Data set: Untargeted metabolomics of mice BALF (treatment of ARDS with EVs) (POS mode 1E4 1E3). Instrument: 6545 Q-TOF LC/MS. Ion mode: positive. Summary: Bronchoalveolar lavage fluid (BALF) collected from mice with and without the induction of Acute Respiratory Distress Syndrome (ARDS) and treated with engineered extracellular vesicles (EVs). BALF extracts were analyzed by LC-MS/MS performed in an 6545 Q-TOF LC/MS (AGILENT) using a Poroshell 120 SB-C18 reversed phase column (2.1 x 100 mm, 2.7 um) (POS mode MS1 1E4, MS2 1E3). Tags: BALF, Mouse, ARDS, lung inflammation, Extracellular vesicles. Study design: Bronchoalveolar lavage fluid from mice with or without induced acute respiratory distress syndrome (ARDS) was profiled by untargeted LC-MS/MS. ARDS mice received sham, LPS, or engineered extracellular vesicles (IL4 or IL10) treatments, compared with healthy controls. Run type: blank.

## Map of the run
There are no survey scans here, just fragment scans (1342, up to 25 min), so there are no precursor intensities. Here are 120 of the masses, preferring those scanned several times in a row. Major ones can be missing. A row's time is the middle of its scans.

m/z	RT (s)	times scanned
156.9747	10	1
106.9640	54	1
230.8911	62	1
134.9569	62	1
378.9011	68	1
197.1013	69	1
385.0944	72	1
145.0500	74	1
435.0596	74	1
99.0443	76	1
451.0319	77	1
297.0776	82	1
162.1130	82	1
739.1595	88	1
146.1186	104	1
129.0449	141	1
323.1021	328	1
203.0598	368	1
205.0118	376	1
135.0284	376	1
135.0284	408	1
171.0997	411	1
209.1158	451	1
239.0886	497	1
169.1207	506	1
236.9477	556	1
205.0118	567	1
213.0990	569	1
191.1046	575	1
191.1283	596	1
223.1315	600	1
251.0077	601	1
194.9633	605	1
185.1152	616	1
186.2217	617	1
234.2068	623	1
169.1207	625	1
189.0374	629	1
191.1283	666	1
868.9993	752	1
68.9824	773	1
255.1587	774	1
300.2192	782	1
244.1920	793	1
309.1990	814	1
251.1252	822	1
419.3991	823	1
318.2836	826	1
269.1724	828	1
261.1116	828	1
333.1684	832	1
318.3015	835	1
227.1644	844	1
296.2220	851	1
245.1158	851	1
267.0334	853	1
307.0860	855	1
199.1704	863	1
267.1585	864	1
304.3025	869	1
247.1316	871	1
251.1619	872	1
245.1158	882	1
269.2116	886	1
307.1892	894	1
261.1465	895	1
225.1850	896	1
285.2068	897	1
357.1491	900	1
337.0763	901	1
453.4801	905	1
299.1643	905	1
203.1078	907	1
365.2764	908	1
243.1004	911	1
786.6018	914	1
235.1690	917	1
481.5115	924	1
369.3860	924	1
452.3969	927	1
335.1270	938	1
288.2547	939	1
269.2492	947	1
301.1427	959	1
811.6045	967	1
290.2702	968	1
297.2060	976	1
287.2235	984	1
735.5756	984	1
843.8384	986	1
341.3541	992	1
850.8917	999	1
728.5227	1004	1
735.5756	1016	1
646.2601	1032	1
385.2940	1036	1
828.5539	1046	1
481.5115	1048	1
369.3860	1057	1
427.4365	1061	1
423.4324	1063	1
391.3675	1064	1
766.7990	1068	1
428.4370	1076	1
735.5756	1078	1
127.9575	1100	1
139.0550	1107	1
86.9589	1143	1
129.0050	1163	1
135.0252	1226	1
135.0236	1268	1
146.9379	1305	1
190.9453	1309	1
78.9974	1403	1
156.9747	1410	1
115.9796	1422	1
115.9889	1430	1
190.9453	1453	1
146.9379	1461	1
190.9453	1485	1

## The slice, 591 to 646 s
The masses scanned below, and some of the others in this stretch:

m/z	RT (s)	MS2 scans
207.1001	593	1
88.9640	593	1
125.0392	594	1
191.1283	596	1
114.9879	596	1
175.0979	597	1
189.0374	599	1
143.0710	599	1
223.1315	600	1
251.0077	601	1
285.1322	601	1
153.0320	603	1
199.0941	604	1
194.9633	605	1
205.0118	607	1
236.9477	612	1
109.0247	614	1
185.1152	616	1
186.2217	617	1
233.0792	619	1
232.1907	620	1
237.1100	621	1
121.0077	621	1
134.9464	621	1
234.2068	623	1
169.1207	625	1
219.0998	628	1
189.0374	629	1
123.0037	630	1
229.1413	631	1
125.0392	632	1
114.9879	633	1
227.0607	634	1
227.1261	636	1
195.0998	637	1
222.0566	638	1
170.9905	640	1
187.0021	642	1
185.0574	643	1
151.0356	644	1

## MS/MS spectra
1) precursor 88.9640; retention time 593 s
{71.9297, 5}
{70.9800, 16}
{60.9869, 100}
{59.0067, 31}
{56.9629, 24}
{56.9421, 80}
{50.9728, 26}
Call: Reads as inorganic or metal-containing ion.

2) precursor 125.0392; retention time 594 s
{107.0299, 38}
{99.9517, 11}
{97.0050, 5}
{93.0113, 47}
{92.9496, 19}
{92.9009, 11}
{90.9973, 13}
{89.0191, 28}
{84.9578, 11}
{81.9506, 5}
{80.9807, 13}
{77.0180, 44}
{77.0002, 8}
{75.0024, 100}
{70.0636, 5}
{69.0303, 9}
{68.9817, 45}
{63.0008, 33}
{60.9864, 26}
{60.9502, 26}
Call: Probably not a sample metabolite as such: aluminium adduct ion, AlC2H10O4+.

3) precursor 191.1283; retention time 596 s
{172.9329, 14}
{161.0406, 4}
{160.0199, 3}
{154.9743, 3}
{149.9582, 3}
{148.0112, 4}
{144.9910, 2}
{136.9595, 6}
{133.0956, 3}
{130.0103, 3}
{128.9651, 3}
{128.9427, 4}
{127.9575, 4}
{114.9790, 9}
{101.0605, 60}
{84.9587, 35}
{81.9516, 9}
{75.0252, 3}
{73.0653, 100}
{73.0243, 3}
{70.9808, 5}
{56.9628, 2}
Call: Likely formula C9H18O4 ([M+H]+, ion C9H19O4+). A better scan would help confirm this.
Candidates for C9H18O4 [M+H]+, with the chance of each:
  1-(1-methoxypropan-2-yloxy)propan-2-yl acetate, COCC(C)OCC(C)OC(C)=O: 0.39
  2-(1-methoxypropan-2-yloxy)propyl acetate, COCC(C)OC(C)COC(C)=O: 0.06
  2-(2-methoxypropoxy)propyl acetate, COC(C)COC(C)COC(C)=O: 0.04
  something else: 0.51
Assigned peaks:
  101.0605 = C5H9O2+ (loss of C4H10O2)
  73.0653 = C4H9O+

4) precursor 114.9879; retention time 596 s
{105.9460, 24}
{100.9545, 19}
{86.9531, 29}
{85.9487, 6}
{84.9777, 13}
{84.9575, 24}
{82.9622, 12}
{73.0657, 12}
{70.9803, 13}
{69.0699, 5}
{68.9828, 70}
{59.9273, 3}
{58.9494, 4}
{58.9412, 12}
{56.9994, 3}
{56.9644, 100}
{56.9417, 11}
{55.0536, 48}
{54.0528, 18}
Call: Reads as inorganic or metal-containing ion. A better scan would help confirm this.

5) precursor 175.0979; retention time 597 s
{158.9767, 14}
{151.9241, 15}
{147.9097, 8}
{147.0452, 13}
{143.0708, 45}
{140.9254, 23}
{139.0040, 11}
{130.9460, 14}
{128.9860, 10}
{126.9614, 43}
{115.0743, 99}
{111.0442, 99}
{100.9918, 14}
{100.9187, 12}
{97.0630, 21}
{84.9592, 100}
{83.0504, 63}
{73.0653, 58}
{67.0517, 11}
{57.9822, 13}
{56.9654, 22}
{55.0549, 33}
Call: Tentative composition C8H15O4+.
Candidates for C8H14O4 [M+H]+, with the chance of each:
  Dimethyl adipate, COC(=O)CCCCC(=O)OC: 0.32
  Arlasolve DMI, COC1COC2C(OC)COC12: 0.05
  1,4-dimethoxybut-2-en-1-yl acetate, COCC=CC(OC)OC(C)=O: 0.04
  something else: 0.59
Assigned peaks:
  143.0708 = C7H11O3+ (loss of CH4O)
  115.0743 = C6H11O2+ (loss of C2H4O2)
  111.0442 = C6H7O2+
  83.0504 = C5H7O+ (loss of C3H8O3)
  73.0653 = C4H9O+
  55.0549 = C4H7+

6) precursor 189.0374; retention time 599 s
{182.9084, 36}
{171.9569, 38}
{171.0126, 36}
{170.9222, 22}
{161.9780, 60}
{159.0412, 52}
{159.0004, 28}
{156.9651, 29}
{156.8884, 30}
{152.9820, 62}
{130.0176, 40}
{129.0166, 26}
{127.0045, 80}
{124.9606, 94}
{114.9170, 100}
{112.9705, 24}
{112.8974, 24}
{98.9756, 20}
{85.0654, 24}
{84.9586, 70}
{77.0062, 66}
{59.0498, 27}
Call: Neutral losses: C2H4O2 to 129.0166.

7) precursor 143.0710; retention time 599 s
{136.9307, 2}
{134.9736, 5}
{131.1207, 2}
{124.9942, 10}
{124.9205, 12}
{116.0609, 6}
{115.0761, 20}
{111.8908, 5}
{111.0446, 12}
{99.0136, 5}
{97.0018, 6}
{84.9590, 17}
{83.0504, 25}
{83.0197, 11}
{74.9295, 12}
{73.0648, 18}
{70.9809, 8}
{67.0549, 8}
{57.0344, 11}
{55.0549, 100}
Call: Composition C7H11O3+; not identified further.
Candidates, with the chance of each:
  Methyl hexanedioate, COC(=O)CCCCC(=O)O as [M+H-H2O]+: 0.21
  5-oxopent-3-enyl acetate, CC(=O)OCCC=CC=O as [M+H]+: 0.03
  methyl (E)-3-(3-methyloxiran-2-yl)prop-2-enoate, COC(=O)C=CC1OC1C as [M+H]+: 0.03
  something else: 0.73
Assigned peaks:
  115.0761 = C6H11O2+ (loss of CO)
  111.0446 = C6H7O2+ (loss of CH4O)
  83.0504 = C5H7O+ (loss of C2H4O2)
  73.0648 = C4H9O+ (loss of C3H2O2)
  67.0549 = C5H7+ (loss of C2H4O3)
  57.0344 = C3H5O+ (loss of C4H6O2)
  55.0549 = C4H7+ (loss of C3H4O3)

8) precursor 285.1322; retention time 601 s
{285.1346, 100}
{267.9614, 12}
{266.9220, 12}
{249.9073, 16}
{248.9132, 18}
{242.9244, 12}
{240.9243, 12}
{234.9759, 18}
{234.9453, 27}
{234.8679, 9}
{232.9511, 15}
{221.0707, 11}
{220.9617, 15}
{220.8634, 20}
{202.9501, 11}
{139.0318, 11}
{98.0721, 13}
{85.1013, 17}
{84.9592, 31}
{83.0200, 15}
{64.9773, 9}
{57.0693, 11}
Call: Not annotated.

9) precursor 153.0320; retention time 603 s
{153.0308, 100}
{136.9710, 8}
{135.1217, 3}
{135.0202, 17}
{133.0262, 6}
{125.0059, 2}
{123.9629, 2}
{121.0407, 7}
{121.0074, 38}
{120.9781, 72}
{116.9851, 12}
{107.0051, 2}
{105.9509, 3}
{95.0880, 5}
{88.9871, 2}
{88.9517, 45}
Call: Reads as inorganic or metal-containing ion. A better scan would help confirm this.

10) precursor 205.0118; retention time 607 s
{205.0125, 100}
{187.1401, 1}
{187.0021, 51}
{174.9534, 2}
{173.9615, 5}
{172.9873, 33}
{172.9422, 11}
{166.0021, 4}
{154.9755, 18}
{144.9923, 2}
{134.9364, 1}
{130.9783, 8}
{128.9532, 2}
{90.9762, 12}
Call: Tentative composition C3H10O8P+. Another ion of the same compound would help confirm this.

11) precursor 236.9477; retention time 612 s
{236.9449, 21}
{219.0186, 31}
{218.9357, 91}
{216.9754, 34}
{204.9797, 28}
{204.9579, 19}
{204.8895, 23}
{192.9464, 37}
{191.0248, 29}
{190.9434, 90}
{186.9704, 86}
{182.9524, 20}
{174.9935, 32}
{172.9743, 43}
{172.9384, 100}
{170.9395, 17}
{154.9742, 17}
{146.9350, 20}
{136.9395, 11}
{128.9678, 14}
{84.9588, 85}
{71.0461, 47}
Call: Neutral losses: H2O to 218.9357.

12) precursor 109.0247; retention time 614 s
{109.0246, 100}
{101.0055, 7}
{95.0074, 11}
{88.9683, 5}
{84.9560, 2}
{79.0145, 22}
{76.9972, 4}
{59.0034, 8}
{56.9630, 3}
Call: Neutral losses: CH2O to 79.0145, CH4O to 76.9972.

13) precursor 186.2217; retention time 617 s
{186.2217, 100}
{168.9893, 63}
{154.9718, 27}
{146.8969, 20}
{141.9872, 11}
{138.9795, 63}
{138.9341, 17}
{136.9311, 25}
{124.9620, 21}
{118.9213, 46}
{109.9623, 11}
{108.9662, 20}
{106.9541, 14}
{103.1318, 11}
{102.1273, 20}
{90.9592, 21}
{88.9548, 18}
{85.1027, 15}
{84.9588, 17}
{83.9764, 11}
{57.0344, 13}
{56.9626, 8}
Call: Tentative composition C12H28N+. Much of the strong signal is not assigned to this ion.

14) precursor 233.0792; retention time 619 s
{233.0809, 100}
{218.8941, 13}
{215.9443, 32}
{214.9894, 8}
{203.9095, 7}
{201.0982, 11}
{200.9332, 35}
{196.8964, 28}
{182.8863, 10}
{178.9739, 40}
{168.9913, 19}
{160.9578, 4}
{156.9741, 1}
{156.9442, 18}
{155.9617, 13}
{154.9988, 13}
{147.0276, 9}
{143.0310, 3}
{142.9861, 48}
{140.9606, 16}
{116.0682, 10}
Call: Composition C11H14NaO4+; not identified further. Another ion of the same compound would help confirm this. Much of the strong signal is not assigned to this ion.

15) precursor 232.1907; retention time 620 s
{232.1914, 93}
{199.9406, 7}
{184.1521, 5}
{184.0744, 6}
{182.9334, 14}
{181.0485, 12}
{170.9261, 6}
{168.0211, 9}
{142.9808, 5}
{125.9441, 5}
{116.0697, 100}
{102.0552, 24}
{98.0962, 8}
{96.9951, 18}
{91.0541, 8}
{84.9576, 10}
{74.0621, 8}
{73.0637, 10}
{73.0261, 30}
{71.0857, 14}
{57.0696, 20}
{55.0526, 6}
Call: Likely formula C12H25NO3 ([M+H]+, ion C12H26NO3+).
Assigned peaks:
  232.1914 = precursor
  116.0697 = C5H10NO2+
  102.0552 = C4H8NO2+
  98.0962 = C6H12N+
  91.0541 = C7H7+
  73.0637 = C4H9O+
  71.0857 = C5H11+
  57.0696 = C4H9+
  55.0526 = C4H7+

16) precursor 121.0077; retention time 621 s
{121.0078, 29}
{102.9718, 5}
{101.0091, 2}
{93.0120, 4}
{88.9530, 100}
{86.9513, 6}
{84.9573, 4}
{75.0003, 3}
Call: Reads as inorganic or metal-containing ion.

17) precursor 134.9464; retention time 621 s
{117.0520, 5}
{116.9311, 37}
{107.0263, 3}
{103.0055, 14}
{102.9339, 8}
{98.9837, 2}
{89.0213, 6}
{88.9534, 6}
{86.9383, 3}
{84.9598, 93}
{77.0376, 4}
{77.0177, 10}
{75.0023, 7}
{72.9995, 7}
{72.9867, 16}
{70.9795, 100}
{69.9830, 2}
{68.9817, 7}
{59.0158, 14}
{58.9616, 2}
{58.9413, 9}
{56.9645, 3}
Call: Reads as inorganic or metal-containing ion.

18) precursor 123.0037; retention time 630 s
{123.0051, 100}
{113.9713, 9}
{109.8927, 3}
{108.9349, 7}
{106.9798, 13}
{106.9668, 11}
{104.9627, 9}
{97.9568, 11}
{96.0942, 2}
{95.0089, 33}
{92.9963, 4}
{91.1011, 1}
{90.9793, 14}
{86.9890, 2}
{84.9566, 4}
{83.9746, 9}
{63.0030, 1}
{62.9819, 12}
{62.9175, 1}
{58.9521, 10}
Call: Reads as inorganic or metal-containing ion. A better scan would help confirm this.

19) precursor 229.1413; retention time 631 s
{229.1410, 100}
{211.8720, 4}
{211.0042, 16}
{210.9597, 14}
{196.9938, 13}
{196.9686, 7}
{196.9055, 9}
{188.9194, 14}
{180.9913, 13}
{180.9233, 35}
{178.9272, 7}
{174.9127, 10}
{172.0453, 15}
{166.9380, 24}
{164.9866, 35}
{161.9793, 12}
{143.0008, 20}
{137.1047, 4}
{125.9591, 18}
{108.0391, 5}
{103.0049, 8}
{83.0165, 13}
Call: Tentative composition C10H22NaO4+. Another ion of the same compound would help confirm this. Much of the strong signal is not assigned to this ion.

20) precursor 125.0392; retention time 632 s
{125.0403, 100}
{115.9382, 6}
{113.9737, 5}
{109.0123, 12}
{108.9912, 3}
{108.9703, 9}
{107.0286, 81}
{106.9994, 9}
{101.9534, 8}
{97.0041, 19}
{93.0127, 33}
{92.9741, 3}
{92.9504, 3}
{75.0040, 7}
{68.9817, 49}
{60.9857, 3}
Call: Probably not a sample metabolite as such: aluminium adduct ion, AlC2H10O4+.

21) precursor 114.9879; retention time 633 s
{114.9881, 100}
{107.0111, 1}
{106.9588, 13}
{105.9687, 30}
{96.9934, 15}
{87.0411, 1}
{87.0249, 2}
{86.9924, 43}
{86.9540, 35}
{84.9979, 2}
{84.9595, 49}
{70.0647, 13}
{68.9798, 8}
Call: Neutral losses: CO to 86.9924.

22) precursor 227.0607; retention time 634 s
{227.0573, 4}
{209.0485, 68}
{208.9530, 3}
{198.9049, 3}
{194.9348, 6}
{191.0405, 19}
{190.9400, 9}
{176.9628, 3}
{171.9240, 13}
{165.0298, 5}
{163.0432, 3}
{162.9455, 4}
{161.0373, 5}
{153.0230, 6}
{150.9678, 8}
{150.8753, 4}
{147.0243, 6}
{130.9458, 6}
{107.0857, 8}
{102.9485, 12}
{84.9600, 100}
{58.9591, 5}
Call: Tentative composition C8H11N4O2S+. A better scan would help confirm this. Much of the strong signal is not assigned to this ion.

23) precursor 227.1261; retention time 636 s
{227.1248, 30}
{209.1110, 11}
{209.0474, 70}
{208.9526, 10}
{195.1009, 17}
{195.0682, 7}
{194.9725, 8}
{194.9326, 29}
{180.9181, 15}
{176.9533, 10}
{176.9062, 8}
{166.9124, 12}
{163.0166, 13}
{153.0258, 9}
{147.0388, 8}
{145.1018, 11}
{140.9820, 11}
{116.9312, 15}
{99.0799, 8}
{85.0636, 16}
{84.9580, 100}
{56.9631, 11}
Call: Neutral losses: CH4O to 195.1009.

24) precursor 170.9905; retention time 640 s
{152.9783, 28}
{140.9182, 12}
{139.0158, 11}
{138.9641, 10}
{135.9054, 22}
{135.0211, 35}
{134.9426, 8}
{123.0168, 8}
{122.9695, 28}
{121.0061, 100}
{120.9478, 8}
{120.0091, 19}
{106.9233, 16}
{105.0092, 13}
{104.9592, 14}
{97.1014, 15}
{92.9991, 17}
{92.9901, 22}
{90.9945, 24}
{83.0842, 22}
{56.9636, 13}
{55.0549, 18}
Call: Neutral losses: H2O to 152.9783.

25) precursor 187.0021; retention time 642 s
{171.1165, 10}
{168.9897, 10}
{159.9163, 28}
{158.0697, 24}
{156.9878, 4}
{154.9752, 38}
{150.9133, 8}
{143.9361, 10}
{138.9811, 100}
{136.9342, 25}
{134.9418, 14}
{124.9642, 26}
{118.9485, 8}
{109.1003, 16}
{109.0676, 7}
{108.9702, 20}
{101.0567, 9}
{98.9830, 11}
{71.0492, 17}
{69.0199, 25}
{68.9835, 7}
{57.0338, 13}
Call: Tentative composition C3H8O7P+. A better scan would help confirm this. Much of the strong signal is not assigned to this ion.

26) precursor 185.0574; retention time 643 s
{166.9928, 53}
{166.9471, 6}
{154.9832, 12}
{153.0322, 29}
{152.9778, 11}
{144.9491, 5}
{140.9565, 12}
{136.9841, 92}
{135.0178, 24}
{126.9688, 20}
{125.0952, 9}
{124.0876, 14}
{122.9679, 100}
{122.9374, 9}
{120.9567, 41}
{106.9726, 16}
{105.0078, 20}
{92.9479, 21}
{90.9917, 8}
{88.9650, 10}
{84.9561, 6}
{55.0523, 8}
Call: Tentative composition C10H10NaO2+. Another ion of the same compound would help confirm this. Much of the strong signal is not assigned to this ion.

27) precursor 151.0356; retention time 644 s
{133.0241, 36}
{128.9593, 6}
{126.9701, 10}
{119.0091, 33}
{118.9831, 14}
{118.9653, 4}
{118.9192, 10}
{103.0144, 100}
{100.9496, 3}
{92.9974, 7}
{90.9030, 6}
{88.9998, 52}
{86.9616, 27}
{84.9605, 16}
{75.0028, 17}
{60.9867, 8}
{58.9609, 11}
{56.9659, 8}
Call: Neutral losses: H2O to 133.0241, CH4O to 119.0091.

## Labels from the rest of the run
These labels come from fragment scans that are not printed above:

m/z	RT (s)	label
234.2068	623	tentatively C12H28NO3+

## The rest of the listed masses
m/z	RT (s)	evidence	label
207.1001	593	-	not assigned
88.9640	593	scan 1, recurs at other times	probably an inorganic or metal-containing ion (perhaps background, or a peak's tail)
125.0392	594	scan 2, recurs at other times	probably an aluminium adduct ion (perhaps background, or a peak's tail)
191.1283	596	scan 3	probably C9H18O4 [M+H]+
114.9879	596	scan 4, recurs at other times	probably an inorganic or metal-containing ion (perhaps background, or a peak's tail)
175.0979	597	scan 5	tentatively C8H15O4+
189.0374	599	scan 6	not assigned
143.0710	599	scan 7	C7H11O3+
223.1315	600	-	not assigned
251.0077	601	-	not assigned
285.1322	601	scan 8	not assigned
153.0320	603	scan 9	probably an inorganic or metal-containing ion
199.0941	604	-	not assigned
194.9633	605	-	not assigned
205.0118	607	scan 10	tentatively C3H10O8P+
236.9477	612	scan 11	not assigned
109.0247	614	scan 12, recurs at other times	not assigned (perhaps background, or a peak's tail)
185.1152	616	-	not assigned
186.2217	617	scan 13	tentatively C12H28N+ (the spectrum may be mixed)
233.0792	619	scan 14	probably C11H14NaO4+ (the spectrum may be mixed)
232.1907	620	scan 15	probably C12H25NO3 [M+H]+
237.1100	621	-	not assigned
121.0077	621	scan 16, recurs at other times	probably an inorganic or metal-containing ion (perhaps background, or a peak's tail)
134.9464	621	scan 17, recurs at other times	probably an inorganic or metal-containing ion (perhaps background, or a peak's tail)
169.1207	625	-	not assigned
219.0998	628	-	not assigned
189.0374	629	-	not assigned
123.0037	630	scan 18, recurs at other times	probably an inorganic or metal-containing ion (perhaps background, or a peak's tail)
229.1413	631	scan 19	tentatively C10H22NaO4+ (the spectrum may be mixed)
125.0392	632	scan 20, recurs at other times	probably an aluminium adduct ion (perhaps background, or a peak's tail)
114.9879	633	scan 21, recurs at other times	not assigned (perhaps background, or a peak's tail)
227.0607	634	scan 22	tentatively C8H11N4O2S+ (the spectrum may be mixed)
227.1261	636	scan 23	not assigned
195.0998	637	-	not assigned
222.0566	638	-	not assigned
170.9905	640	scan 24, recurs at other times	not assigned (perhaps background, or a peak's tail)
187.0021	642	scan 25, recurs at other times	tentatively C3H8O7P+ (the spectrum may be mixed) (perhaps background, or a peak's tail)
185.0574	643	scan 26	tentatively C10H10NaO2+ (the spectrum may be mixed)
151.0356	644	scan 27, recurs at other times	not assigned (perhaps background, or a peak's tail)